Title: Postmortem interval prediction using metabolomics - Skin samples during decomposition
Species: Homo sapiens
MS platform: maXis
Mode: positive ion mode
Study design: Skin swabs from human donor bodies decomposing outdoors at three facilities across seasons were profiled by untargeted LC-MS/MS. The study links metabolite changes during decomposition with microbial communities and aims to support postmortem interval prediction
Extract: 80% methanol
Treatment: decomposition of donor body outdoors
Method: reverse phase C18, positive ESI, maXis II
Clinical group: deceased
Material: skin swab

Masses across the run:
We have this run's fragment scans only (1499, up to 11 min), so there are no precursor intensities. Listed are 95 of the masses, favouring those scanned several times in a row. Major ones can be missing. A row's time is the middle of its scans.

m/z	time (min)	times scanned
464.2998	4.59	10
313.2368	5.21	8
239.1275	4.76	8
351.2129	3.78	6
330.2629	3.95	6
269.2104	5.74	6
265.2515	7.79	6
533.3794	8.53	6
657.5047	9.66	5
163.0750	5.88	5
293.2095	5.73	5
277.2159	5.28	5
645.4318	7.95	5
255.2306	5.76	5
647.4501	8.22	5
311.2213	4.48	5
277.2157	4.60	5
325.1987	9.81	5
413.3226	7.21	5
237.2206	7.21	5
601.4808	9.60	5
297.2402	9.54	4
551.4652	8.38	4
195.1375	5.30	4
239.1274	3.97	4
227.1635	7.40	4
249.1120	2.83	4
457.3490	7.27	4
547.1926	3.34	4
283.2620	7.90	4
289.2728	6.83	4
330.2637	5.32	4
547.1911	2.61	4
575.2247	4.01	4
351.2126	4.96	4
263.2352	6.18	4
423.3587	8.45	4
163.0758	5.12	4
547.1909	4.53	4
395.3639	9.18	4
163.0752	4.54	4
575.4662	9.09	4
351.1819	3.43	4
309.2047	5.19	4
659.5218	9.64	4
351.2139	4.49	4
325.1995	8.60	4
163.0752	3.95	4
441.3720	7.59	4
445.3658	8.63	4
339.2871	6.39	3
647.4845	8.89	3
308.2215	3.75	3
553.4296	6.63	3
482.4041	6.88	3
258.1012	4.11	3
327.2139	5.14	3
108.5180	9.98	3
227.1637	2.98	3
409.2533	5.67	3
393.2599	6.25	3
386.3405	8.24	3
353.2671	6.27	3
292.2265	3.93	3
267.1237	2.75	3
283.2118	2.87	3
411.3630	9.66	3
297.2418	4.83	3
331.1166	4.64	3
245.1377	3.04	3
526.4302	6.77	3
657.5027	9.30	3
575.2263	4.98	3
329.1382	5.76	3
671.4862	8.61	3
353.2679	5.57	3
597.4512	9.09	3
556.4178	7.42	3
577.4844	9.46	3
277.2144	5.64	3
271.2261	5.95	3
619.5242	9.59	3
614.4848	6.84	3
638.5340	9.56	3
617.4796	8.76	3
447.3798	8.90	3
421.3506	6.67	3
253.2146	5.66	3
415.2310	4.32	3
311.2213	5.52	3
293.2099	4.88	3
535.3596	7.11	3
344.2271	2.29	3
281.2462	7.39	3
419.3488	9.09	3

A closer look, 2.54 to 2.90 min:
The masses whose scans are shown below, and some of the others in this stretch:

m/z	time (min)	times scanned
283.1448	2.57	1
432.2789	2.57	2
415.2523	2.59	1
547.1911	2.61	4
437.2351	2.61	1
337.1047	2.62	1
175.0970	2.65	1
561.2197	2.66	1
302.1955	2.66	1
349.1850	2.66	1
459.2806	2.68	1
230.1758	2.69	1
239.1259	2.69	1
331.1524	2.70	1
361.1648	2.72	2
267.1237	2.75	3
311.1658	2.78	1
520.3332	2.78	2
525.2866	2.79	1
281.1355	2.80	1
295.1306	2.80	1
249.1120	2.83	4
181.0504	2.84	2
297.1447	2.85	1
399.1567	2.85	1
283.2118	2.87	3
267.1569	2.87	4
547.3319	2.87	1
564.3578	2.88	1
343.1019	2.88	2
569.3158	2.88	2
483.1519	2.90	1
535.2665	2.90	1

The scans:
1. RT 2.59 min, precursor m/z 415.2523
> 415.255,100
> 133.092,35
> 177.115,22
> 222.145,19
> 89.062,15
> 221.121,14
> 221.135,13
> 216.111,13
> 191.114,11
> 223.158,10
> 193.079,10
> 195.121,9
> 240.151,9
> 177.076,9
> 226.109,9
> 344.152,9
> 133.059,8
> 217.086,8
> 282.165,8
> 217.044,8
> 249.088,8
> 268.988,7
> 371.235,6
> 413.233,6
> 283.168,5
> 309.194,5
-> Best ion formula, uncertain: C18H39O10+. This scan alone may not settle the call.

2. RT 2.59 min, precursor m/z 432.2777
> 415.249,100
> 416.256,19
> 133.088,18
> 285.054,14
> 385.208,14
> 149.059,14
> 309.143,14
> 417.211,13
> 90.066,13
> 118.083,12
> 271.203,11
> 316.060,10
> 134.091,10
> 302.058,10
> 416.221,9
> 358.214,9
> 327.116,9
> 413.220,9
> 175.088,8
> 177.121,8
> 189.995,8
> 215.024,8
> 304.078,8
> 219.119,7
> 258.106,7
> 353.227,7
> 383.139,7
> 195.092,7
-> Best ion formula, uncertain: C18H42NO10+. Another ion of the same compound would help confirm this.
Peaks: m/z 415.249 C18H39O10+ loss of NH3 | m/z 219.119 C17H15+ | m/z 149.059 C9H9O2+

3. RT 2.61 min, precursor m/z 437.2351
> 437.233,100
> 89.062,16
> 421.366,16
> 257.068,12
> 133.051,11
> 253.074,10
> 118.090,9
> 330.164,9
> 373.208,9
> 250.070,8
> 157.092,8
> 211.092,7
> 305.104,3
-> Ion formula C18H38NaO10+; adduct and structure open. Another ion of the same compound would help confirm this.

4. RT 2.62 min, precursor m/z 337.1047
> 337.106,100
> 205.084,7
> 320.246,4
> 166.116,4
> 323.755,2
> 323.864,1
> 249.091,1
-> Ion formula C18H18NaO5+; adduct and structure open. Another ion of the same compound would help confirm this.

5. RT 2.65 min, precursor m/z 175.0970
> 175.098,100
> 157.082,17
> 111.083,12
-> Ion formula C8H15O4+; adduct and structure open. This scan alone may not settle the call.

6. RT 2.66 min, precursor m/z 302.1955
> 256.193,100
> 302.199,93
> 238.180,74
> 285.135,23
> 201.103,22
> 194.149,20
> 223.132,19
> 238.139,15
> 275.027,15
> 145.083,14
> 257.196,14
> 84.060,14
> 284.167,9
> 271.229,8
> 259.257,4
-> Best ion formula, uncertain: C15H28NO5+.
Peaks: m/z 302.199 precursor | m/z 256.193 C14H26NO3+ loss of CH2O2 | m/z 238.180 C14H24NO2+ loss of CH2O2 + H2O | m/z 223.132 C13H19O3+

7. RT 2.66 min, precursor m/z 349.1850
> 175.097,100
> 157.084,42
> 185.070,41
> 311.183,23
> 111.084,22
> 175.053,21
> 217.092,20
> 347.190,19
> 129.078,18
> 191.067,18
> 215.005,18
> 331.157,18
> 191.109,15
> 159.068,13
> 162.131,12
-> Best ion formula, uncertain: C16H29O8+. Another ion of the same compound would help confirm this. Some main peaks are unassigned, so the spectrum may be mixed.

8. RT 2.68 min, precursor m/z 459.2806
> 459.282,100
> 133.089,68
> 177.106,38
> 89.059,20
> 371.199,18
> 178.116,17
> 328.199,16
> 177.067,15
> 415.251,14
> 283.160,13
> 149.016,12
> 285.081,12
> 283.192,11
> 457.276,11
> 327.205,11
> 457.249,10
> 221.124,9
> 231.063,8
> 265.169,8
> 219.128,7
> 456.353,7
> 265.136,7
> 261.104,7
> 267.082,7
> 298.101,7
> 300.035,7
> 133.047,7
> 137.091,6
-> Ion formula C20H43O11+; adduct and structure open. This scan alone may not settle the call. Some main peaks are unassigned, so the spectrum may be mixed.

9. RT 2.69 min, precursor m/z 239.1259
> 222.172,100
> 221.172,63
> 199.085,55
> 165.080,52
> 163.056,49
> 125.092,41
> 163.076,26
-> Ion formula C13H19O4+; adduct and structure open. This scan alone may not settle the call.

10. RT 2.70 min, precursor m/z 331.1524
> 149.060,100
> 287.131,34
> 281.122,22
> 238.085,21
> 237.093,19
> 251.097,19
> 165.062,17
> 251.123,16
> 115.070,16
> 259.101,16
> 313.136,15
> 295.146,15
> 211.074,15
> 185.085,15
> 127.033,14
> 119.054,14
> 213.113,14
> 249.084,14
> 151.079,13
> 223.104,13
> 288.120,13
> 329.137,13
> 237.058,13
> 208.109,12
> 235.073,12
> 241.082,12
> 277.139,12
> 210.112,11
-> Best ion formula, uncertain: C19H23O5+. Some main peaks are unassigned, so the spectrum may be mixed.

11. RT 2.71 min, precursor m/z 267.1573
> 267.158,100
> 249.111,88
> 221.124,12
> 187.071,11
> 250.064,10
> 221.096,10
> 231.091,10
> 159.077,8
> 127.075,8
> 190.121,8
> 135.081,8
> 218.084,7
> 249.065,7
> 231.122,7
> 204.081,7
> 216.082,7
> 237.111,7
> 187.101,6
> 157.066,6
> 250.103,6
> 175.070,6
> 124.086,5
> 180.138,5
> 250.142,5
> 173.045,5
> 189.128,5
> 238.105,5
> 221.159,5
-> Best ion formula, uncertain: C15H23O4+. This scan alone may not settle the call. Some main peaks are unassigned, so the spectrum may be mixed.

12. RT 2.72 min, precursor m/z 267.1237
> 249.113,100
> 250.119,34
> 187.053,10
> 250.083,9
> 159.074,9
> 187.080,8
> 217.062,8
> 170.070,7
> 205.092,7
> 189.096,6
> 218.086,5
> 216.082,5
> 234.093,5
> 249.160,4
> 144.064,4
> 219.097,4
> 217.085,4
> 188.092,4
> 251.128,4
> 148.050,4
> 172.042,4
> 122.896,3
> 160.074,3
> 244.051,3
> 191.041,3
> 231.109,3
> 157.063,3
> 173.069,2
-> Best ion formula, uncertain: C14H19O5+. May be an in-source fragment.
Peaks: m/z 249.113 C14H17O4+ loss of H2O | m/z 217.085 C13H13O3+

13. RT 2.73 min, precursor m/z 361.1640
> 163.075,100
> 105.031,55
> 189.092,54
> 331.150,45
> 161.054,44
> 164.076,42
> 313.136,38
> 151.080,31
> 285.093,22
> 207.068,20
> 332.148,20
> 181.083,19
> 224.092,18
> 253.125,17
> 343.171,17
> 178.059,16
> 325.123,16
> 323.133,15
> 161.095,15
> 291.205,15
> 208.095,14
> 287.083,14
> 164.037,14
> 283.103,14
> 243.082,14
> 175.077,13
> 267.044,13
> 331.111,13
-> Best ion formula, uncertain: C20H25O6+. This scan alone may not settle the call. Some main peaks are unassigned, so the spectrum may be mixed.

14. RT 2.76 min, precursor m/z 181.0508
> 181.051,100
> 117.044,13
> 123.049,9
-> Best ion formula, uncertain: C9H9O4+. May be an in-source fragment.

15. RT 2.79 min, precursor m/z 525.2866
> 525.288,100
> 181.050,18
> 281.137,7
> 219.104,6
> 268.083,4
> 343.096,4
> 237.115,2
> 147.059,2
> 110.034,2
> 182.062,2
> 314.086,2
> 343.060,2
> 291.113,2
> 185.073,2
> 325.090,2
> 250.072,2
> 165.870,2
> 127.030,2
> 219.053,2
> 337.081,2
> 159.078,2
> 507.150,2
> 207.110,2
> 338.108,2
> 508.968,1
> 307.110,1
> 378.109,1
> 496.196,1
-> Likely undecaethylene glycol, OCCOCCOCCOCCOCCOCCOCCOCCOCCOCCOCCO (C22H46O12, [M+Na]+). Another ion of the same compound would help confirm this.
Peaks: m/z 525.288 precursor | m/z 237.115 C13H17O4+ | m/z 219.104 C13H15O3+ | m/z 181.050 C9H9O4+

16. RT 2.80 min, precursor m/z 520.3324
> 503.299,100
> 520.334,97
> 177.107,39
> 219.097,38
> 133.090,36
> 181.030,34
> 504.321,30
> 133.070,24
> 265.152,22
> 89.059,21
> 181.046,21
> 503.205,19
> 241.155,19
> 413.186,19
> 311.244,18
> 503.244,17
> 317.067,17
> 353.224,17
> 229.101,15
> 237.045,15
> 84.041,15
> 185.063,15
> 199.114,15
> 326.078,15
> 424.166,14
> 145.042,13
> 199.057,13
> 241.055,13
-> Comes out with scan 15, and the two masses fit one molecule, C22H46O12, as [M+Na]+ there and [M+NH4]+ here. That would make the ion C22H50NO12+.

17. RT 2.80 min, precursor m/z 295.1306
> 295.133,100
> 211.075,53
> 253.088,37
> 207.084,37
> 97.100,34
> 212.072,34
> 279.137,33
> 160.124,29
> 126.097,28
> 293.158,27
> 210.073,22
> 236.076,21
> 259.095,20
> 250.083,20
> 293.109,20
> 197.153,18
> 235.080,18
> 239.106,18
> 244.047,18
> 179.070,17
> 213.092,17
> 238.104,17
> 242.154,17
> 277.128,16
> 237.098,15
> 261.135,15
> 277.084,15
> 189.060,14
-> Losses from the precursor: H3PO4 to 197.153. Low-mass fragments fit 97.100 C7H13+.

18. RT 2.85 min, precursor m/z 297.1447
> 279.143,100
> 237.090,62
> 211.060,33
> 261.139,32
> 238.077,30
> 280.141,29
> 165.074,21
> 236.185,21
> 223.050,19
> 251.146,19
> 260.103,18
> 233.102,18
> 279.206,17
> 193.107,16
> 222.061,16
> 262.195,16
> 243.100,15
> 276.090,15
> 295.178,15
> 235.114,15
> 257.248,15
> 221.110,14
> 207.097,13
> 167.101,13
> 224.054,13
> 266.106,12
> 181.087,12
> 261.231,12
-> Best ion formula, uncertain: C19H21O3+. This scan alone may not settle the call. Some main peaks are unassigned, so the spectrum may be mixed.

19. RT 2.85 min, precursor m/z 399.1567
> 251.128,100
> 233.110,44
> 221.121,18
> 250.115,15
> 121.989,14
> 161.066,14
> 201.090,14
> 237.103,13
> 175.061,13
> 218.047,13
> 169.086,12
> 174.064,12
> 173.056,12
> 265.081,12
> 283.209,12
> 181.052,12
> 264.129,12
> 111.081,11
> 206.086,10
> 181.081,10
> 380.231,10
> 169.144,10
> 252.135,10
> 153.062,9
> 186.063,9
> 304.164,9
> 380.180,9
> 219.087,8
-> Candidate ion formulas, none certain: C18H27N2O6S+, score 0.13. Losses from the precursor: C6H10O5 to 237.103.

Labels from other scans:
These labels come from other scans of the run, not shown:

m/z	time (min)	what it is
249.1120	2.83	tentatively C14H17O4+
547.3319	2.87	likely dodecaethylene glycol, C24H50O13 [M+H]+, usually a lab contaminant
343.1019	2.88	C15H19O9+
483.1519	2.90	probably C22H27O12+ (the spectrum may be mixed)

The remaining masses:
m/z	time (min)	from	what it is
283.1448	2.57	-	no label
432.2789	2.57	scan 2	tentatively C18H42NO10+
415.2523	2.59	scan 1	tentatively C18H39O10+
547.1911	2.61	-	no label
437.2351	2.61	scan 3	probably C18H38NaO10+
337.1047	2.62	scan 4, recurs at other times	probably C18H18NaO5+ (perhaps background, or a peak's tail)
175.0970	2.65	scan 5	probably C8H15O4+
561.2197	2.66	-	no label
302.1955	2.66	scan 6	tentatively C15H28NO5+
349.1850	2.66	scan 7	tentatively C16H29O8+ (the spectrum may be mixed)
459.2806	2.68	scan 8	probably C20H43O11+ (the spectrum may be mixed)
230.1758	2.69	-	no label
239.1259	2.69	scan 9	probably C13H19O4+
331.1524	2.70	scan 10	tentatively C19H23O5+ (the spectrum may be mixed)
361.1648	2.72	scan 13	tentatively C20H25O6+ (the spectrum may be mixed)
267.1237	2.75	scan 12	tentatively C14H19O5+
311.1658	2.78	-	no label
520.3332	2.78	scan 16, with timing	probably [M+NH4]+ of the molecule that gives 525.2866 (likely undecaethylene glycol), usually a lab contaminant
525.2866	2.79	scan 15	likely undecaethylene glycol, C22H46O12 [M+Na]+, usually a lab contaminant
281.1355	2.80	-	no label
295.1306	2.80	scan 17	no label
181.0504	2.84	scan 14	tentatively C9H9O4+
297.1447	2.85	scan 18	tentatively C19H21O3+ (the spectrum may be mixed)
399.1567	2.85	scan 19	no label
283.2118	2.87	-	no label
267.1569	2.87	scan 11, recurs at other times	tentatively C15H23O4+ (the spectrum may be mixed) (perhaps background, or a peak's tail)
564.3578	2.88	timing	probably [M+NH4]+ of the molecule that gives 547.3319 (likely dodecaethylene glycol), usually a lab contaminant
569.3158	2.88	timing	probably [M+Na]+ of the molecule that gives 547.3319 (likely dodecaethylene glycol), usually a lab contaminant
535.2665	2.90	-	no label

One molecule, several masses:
- At 2.79 min, 2 masses probably come from one molecule, likely undecaethylene glycol (C22H46O12), usually a lab contaminant: 525.2866 [M+Na]+ and 520.3332 [M+NH4]+.
- At 2.87 min, 3 masses probably come from one molecule, likely dodecaethylene glycol (C24H50O13), usually a lab contaminant: 547.3319 [M+H]+, 569.3158 [M+Na]+ and 564.3578 [M+NH4]+.